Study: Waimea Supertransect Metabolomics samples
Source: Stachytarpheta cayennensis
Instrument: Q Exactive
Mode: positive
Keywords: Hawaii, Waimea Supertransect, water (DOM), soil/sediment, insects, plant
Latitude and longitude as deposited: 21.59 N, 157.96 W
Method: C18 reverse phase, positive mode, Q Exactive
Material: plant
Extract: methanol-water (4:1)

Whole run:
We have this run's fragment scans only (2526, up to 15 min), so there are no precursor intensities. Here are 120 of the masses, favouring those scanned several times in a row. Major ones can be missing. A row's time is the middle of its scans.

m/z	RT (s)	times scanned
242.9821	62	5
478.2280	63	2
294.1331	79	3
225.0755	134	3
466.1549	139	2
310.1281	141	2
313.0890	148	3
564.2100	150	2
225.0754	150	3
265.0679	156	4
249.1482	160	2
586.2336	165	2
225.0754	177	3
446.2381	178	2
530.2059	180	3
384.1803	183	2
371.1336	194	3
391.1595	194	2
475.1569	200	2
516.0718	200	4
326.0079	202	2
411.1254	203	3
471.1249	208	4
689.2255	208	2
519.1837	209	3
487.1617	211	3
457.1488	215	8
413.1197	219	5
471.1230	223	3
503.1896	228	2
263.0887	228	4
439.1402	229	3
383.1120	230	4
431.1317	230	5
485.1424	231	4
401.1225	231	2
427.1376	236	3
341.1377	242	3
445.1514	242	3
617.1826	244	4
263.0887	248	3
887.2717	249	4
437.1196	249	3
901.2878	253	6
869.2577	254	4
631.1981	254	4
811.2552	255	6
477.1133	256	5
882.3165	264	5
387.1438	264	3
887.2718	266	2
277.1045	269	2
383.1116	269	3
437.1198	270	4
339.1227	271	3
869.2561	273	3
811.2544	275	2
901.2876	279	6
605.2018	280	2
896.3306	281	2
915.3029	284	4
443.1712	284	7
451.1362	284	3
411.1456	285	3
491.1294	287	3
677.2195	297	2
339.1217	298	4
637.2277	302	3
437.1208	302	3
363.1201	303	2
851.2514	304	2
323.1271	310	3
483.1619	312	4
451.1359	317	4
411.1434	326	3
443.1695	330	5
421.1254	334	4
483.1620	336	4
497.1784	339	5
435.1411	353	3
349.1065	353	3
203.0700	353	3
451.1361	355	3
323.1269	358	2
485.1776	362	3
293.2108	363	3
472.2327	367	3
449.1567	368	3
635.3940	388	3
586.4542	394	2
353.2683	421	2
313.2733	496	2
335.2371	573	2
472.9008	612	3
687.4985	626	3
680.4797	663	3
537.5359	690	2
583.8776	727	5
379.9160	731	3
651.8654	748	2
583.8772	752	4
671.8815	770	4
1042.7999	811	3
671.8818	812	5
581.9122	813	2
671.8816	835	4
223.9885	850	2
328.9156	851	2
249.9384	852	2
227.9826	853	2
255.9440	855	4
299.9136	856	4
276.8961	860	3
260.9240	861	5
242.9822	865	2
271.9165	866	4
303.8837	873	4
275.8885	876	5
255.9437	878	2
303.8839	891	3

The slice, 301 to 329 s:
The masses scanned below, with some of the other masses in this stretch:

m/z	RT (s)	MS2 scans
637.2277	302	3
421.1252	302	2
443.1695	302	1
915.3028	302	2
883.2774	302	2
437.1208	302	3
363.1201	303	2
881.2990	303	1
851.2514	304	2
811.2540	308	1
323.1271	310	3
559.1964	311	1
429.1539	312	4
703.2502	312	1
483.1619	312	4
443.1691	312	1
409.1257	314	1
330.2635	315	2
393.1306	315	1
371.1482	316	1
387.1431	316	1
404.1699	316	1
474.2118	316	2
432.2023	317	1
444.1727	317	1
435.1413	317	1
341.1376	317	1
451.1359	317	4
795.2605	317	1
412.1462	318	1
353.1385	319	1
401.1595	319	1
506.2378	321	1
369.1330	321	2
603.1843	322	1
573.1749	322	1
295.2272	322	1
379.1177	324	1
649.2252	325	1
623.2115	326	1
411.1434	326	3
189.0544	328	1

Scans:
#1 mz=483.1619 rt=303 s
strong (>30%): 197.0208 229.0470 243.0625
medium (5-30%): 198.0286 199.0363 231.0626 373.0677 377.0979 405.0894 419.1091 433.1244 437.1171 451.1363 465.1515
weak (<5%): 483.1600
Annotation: C24H28NaO9+; most likely C24H28O9 as [M+Na]+. No structure assigned. A better scan would help confirm this. (p = 0.71).
Peak assignments:
  197.0208: C10H6NaO3+
  198.0286: C10H7NaO3+•
  199.0363: C10H8NaO3+
  229.0470: C11H10NaO4+
  231.0626: C11H12NaO4+
  243.0625: C12H12NaO4+
  451.1363: C23H24NaO8+ (CH4O lost)
  465.1515: C24H26NaO8+ (H2O lost)
  483.1600: precursor

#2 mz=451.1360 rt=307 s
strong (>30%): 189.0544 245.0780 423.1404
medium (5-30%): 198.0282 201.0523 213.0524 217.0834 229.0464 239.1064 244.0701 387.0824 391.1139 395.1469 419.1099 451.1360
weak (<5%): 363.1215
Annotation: Best ion formula, uncertain: C23H24NaO8+. (p = 0.59).
Peak assignments:
  189.0544: C11H9O3+
  201.0523: C10H10NaO3+
  213.0524: C11H10NaO3+
  217.0834: C11H14NaO3+
  239.1064: C16H15O2+
  245.0780: C12H14NaO4+
  363.1215: C20H20NaO5+ (C3H4O3 lost)
  395.1469: C21H24NaO6+ (C2O2 lost)
  419.1099: C22H20NaO7+ (CH4O lost)
  451.1360: precursor

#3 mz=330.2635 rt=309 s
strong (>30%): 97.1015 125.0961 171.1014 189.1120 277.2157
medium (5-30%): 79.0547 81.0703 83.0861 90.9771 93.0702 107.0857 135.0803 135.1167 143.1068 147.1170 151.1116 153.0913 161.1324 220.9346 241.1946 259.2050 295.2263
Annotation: C18H36NO4+; most likely C18H32O4 as [M+NH4]+. No structure assigned. (p = 0.96). Likely class: Fatty Acyls.
Peak assignments:
  79.0547: C6H7+
  81.0703: C6H9+
  83.0861: C6H11+
  93.0702: C7H9+
  97.1015: C7H13+
  107.0857: C8H11+
  125.0961: C8H13O+
  135.0803: C9H11O+
  135.1167: C10H15+
  143.1068: C8H15O2+
  147.1170: C11H15+
  151.1116: C10H15O+
  153.0913: C9H13O2+
  161.1324: C12H17+
  171.1014: C9H15O3+
  189.1120: C9H17O4+
  241.1946: C18H25+
  259.2050: C18H27O+
  277.2157: C18H29O2+ (2 H2O + NH3 lost)
  295.2263: C18H31O3+ (H2O + NH3 lost)

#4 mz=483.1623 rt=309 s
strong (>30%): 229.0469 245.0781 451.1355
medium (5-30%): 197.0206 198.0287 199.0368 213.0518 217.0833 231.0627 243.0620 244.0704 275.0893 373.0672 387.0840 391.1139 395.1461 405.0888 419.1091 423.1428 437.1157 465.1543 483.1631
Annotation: C24H28NaO9+; most likely C24H28O9 as [M+Na]+. No structure assigned. (p = 0.72).
Peak assignments:
  197.0206: C10H6NaO3+
  198.0287: C10H7NaO3+•
  199.0368: C10H8NaO3+
  213.0518: C11H10NaO3+
  217.0833: C11H14NaO3+
  229.0469: C11H10NaO4+
  231.0627: C11H12NaO4+
  244.0704: C12H13NaO4+•
  245.0781: C12H14NaO4+
  275.0893: C13H16NaO5+
  395.1461: C21H24NaO6+ (C3H4O3 lost)
  423.1428: C22H24NaO7+ (C2H4O2 lost)
  451.1355: C23H24NaO8+ (CH4O lost)
  483.1631: precursor

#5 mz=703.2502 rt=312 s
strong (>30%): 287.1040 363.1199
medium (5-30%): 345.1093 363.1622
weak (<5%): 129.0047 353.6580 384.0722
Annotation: Unassigned.

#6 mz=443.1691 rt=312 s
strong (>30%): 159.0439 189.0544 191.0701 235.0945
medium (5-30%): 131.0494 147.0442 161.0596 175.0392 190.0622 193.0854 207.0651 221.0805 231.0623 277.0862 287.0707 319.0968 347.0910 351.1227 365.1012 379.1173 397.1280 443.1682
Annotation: C24H27O8+; most likely C24H26O8 as [M+H]+. No structure assigned. (p = 0.79).
Peak assignments:
  131.0494: C9H7O+
  147.0442: C9H7O2+
  159.0439: C10H7O2+
  161.0596: C10H9O2+
  175.0392: C10H7O3+
  189.0544: C11H9O3+
  190.0622: C11H10O3+•
  191.0701: C11H11O3+
  193.0854: C11H13O3+
  207.0651: C11H11O4+
  221.0805: C12H13O4+
  277.0862: C18H13O3+
  347.0910: C21H15O5+
  351.1227: C21H19O5+ (C3H8O3 lost)
  379.1173: C22H19O6+
  397.1280: C22H21O7+ (C2H6O lost)
  443.1682: precursor

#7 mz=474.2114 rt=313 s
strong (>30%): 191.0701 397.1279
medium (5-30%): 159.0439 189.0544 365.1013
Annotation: [M+NH4]+ of C25H28O8; a weak lead is CCOC(=O)C=Cc1ccc(OCOc2ccc(C=CC(=O)OCC)cc2OC)c(OC)c1 or something close to it. (p = 0.51).
Peak assignments:
  159.0439: C10H7O2+
  189.0544: C11H9O3+
  191.0701: C11H11O3+
  397.1279: C22H21O7+

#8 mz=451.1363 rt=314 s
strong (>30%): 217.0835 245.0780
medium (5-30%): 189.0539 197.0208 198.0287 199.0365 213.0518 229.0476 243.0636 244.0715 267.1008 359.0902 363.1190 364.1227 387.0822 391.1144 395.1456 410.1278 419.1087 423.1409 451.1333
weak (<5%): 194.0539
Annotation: C23H24NaO8+; most likely C23H24O8 as [M+Na]+. No structure assigned. (p = 0.81).
Peak assignments:
  189.0539: C11H9O3+
  197.0208: C10H6NaO3+
  199.0365: C10H8NaO3+
  213.0518: C11H10NaO3+
  217.0835: C11H14NaO3+
  229.0476: C11H10NaO4+
  243.0636: C12H12NaO4+
  244.0715: C12H13NaO4+•
  245.0780: C12H14NaO4+
  359.0902: C20H16NaO5+ (C3H8O3 lost)
  391.1144: C21H20NaO6+ (C2H4O2 lost)
  423.1409: C22H24NaO7+ (CO lost)
  451.1333: precursor

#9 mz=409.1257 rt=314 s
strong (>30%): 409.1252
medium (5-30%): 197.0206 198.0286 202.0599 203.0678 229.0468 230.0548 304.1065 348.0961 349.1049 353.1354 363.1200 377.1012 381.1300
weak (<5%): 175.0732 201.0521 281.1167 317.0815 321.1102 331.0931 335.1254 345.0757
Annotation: C21H22NaO7+; most likely C21H22O7 as [M+Na]+. No structure assigned. (p = 0.82).
Peak assignments:
  175.0732: C9H12NaO2+
  197.0206: C10H6NaO3+
  198.0286: C10H7NaO3+•
  201.0521: C10H10NaO3+
  202.0599: C10H11NaO3+•
  203.0678: C10H12NaO3+
  229.0468: C11H10NaO4+
  230.0548: C11H11NaO4+•
  281.1167: C18H17O3+
  304.1065: C18H17NaO3+•
  317.0815: C20H13O4+
  321.1102: C18H18NaO4+ (C3H4O3 lost)
  335.1254: C19H20NaO4+ (C2H2O3 lost)
  348.0961: C19H17NaO5+•
  349.1049: C19H18NaO5+ (C2H4O2 lost)
  353.1354: C19H22NaO5+ (C2O2 lost)
  363.1200: C20H20NaO5+ (CH2O2 lost)
  409.1252: precursor

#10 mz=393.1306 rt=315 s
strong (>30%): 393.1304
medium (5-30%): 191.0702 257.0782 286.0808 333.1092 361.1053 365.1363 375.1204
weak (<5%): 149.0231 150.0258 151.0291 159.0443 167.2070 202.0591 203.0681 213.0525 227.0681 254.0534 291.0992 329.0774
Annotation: C21H22NaO6+; most likely C21H22O6 as [M+Na]+. No structure assigned. (p = 0.98).
Peak assignments:
  149.0231: C8H5O3+
  159.0443: C10H7O2+
  191.0702: C11H11O3+
  203.0681: C10H12NaO3+
  213.0525: C11H10NaO3+
  227.0681: C12H12NaO3+
  257.0782: C13H14NaO4+
  286.0808: C14H15NaO5+•
  291.0992: C17H16NaO3+
  333.1092: C19H18NaO4+ (C2H4O2 lost)
  361.1053: C20H18NaO5+ (CH4O lost)
  365.1363: C20H22NaO5+ (CO lost)
  375.1204: C21H20NaO5+ (H2O lost)
  393.1304: precursor

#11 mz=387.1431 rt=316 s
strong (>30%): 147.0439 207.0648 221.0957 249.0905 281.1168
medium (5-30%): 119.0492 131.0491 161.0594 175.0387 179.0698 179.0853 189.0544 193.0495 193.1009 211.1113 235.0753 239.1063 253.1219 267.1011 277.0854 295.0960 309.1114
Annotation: Comes out with scan 9, and the two masses fit one molecule, C21H22O7, as [M+Na]+ there and [M+H]+ here. That would make the ion C21H23O7+.
Peak assignments:
  119.0492: C8H7O+
  131.0491: C9H7O+
  147.0439: C9H7O2+
  161.0594: C10H9O2+
  175.0387: C10H7O3+
  179.0698: C10H11O3+
  179.0853: C14H11+
  189.0544: C11H9O3+
  193.0495: C10H9O4+
  193.1009: C15H13+
  207.0648: C11H11O4+
  211.1113: C15H15O+
  221.0957: C16H13O+
  235.0753: C16H11O2+
  239.1063: C16H15O2+
  249.0905: C17H13O2+
  253.1219: C17H17O2+
  267.1011: C17H15O3+
  277.0854: C18H13O3+
  281.1168: C18H17O3+
  295.0960: C18H15O4+ (C3H8O3 lost)

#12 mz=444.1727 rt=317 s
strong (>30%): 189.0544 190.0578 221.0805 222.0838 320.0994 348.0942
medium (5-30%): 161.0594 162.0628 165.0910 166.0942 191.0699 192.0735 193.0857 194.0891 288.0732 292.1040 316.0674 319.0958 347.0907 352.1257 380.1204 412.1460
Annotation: Best ion formula, uncertain: C24H27O8+. The selected precursor is its M+1 isotope peak.

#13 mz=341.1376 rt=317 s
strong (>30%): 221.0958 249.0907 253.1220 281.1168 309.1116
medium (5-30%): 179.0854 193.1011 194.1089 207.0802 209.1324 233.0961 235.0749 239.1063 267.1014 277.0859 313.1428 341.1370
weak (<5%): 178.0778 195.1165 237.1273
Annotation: Ion formula C20H21O5+; adduct and structure open. (p = 0.95).
Peak assignments:
  179.0854: C14H11+
  193.1011: C15H13+
  194.1089: C15H14+•
  195.1165: C15H15+
  207.0802: C15H11O+
  209.1324: C16H17+
  221.0958: C16H13O+
  233.0961: C17H13O+
  235.0749: C16H11O2+
  237.1273: C17H17O+
  239.1063: C16H15O2+
  249.0907: C17H13O2+ (C3H8O3 lost)
  253.1220: C17H17O2+ (C3H4O3 lost)
  267.1014: C17H15O3+ (C3H6O2 lost)
  277.0859: C18H13O3+
  281.1168: C18H17O3+ (C2H4O2 lost)
  309.1116: C19H17O4+ (CH4O lost)
  341.1370: precursor

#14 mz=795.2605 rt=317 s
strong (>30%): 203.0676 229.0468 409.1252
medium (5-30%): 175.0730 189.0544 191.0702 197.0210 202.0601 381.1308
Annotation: Appears at about the same time as scan 9, and the two masses fit one molecule, C21H22O7, as [M+Na]+ there and [2M+Na]+ here. So this ion is probably C42H44NaO14+.
Peak assignments:
  175.0730: C9H12NaO2+
  189.0544: C11H9O3+
  191.0702: C11H11O3+
  197.0210: C10H6NaO3+
  202.0601: C10H11NaO3+•
  203.0676: C10H12NaO3+
  229.0468: C11H10NaO4+
  381.1308: C20H22NaO6+
  409.1252: C21H22NaO7+

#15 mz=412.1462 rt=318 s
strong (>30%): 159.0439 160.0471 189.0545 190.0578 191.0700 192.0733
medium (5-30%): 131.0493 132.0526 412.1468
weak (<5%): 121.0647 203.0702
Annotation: Not annotated.

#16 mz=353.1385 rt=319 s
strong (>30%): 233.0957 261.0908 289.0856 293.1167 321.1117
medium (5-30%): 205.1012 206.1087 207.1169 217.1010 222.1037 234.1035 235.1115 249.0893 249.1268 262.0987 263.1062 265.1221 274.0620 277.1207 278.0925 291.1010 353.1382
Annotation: Ion formula C21H21O5+; adduct and structure open. (p = 1.00).
Peak assignments:
  205.1012: C16H13+
  206.1087: C16H14+•
  207.1169: C16H15+
  217.1010: C17H13+
  233.0957: C17H13O+
  234.1035: C17H14O+•
  235.1115: C17H15O+
  249.1268: C18H17O+
  261.0908: C18H13O2+ (C3H8O3 lost)
  263.1062: C18H15O2+ (C3H6O3 lost)
  265.1221: C18H17O2+ (C3H4O3 lost)
  289.0856: C19H13O3+
  291.1010: C19H15O3+ (C2H6O2 lost)
  293.1167: C19H17O3+ (C2H4O2 lost)
  321.1117: C20H17O4+ (CH4O lost)
  353.1382: precursor

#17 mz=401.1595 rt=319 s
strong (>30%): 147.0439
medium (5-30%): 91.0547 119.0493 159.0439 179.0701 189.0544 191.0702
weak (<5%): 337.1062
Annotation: C22H25O7+ fits the precursor's mass; [M+H]+ of C22H24O7. Structure not assigned.
Peak assignments:
  91.0547: C7H7+
  119.0493: C8H7O+
  147.0439: C9H7O2+
  159.0439: C10H7O2+
  179.0701: C10H11O3+
  189.0544: C11H9O3+
  191.0702: C11H11O3+

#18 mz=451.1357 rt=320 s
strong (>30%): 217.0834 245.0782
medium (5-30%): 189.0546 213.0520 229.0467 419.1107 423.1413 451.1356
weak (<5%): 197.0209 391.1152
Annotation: C23H24NaO8+; most likely C23H24O8 as [M+Na]+. No structure assigned. (p = 0.86).
Peak assignments:
  189.0546: C11H9O3+
  197.0209: C10H6NaO3+
  213.0520: C11H10NaO3+
  217.0834: C11H14NaO3+
  229.0467: C11H10NaO4+
  245.0782: C12H14NaO4+
  391.1152: C21H20NaO6+ (C2H4O2 lost)
  419.1107: C22H20NaO7+ (CH4O lost)
  423.1413: C22H24NaO7+ (CO lost)
  451.1356: precursor

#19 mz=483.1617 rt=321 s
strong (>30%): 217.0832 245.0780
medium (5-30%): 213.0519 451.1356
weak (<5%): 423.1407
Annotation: Best ion formula, uncertain: C24H28NaO9+. (p = 0.62).
Ranked candidates for C24H28O9 [M+Na]+:
  36% COC(=O)C=CC1=CC2C(=O)C(OC)(OC)C1C(C(=O)OC)C2c1ccc(OC)c(OC)c1
  64% none of these
Peak assignments:
  213.0519: C11H10NaO3+
  217.0832: C11H14NaO3+
  245.0780: C12H14NaO4+
  423.1407: C22H24NaO7+ (C2H4O2 lost)
  451.1356: C23H24NaO8+ (CH4O lost)

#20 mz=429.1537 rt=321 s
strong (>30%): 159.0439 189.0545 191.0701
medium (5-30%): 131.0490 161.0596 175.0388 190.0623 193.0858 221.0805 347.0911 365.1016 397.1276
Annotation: C23H25O8+; most likely C23H24O8 as [M+H]+. No structure assigned. (p = 0.88).
Ranked candidates for C23H24O8 [M+H]+:
  18% COC(=O)C=Cc1ccc(OCOc2ccc(C=CC(=O)OC)cc2OC)c(OC)c1
  7% COC(=O)C=Cc1cc(OC)c2c(c1)C(C(=O)OC)C(c1ccc(OC)c(OC)c1)O2
  75% none of these
Peak assignments:
  131.0490: C9H7O+
  159.0439: C10H7O2+
  161.0596: C10H9O2+
  175.0388: C10H7O3+
  189.0545: C11H9O3+
  190.0623: C11H10O3+•
  191.0701: C11H11O3+
  193.0858: C11H13O3+
  221.0805: C12H13O4+
  347.0911: C21H15O5+
  365.1016: C21H17O6+
  397.1276: C22H21O7+ (CH4O lost)

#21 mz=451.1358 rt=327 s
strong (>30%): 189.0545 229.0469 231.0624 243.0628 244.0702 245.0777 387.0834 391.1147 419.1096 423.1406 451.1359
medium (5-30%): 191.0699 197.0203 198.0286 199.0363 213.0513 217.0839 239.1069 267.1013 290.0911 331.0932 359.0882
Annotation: C23H24NaO8+; most likely C23H24O8 as [M+Na]+. No structure assigned. (p = 0.95).
Peak assignments:
  189.0545: C11H9O3+
  191.0699: C11H11O3+
  197.0203: C10H6NaO3+
  198.0286: C10H7NaO3+•
  199.0363: C10H8NaO3+
  217.0839: C11H14NaO3+
  229.0469: C11H10NaO4+
  231.0624: C11H12NaO4+
  239.1069: C16H15O2+
  243.0628: C12H12NaO4+
  244.0702: C12H13NaO4+•
  245.0777: C12H14NaO4+
  267.1013: C17H15O3+
  391.1147: C21H20NaO6+ (C2H4O2 lost)
  419.1096: C22H20NaO7+ (CH4O lost)
  423.1406: C22H24NaO7+ (CO lost)
  451.1359: precursor

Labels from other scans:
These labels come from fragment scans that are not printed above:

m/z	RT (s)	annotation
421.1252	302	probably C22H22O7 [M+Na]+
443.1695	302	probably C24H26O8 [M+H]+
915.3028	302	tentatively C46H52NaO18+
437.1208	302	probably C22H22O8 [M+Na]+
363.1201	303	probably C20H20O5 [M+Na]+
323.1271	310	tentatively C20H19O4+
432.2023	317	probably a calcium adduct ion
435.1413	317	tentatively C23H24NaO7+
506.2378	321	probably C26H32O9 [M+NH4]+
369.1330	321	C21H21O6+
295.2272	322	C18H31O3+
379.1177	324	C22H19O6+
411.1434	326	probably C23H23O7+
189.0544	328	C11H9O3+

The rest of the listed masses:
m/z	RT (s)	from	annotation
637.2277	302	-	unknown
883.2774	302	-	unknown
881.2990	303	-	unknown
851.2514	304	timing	probably [2M+Na]+ of the molecule that gives 437.1208 (C22H22O8)
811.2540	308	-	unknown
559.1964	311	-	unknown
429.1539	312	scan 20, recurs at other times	probably C23H24O8 [M+H]+ (perhaps background, or a peak's tail)
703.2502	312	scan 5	unknown
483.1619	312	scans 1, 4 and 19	probably C24H28O9 [M+Na]+
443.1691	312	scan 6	probably C24H26O8 [M+H]+
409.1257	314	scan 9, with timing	probably [M+Na]+ of the molecule that gives 387.1431 (C21H22O7)
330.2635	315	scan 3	probably C18H32O4 [M+NH4]+
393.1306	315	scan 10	probably C21H22O6 [M+Na]+
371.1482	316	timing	probably [M+H]+ of the molecule that gives 393.1306 (C21H22O6)
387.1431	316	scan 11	probably C21H22O7 [M+H]+
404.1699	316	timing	probably [M+NH4]+ of the molecule that gives 387.1431 (C21H22O7)
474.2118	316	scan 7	tentatively CCOC(=O)C=Cc1ccc(OCOc2ccc(C=CC(=O)OCC)cc2OC)c(OC)c1 or an isomer, C25H28O8 [M+NH4]+
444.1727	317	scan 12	perhaps an isotope peak of C24H27O8+
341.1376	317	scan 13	C20H21O5+
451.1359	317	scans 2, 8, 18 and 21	probably C23H24O8 [M+Na]+
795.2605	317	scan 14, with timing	probably [2M+Na]+ of the molecule that gives 387.1431 (C21H22O7)
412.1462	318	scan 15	unknown
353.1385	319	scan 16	C21H21O5+
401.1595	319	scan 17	probably C22H24O7 [M+H]+
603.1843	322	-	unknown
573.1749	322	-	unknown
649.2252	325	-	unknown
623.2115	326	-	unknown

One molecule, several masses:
- At 302 s, 2 masses probably come from one molecule, C22H22O8: 437.1208 [M+Na]+ and 851.2514 [2M+Na]+.
- At 315 s, 2 masses probably come from one molecule, C21H22O6: 393.1306 [M+Na]+ and 371.1482 [M+H]+.
- At 316 s, 4 masses probably come from one molecule, C21H22O7: 387.1431 [M+H]+, 409.1257 [M+Na]+, 404.1699 [M+NH4]+ and 795.2605 [2M+Na]+.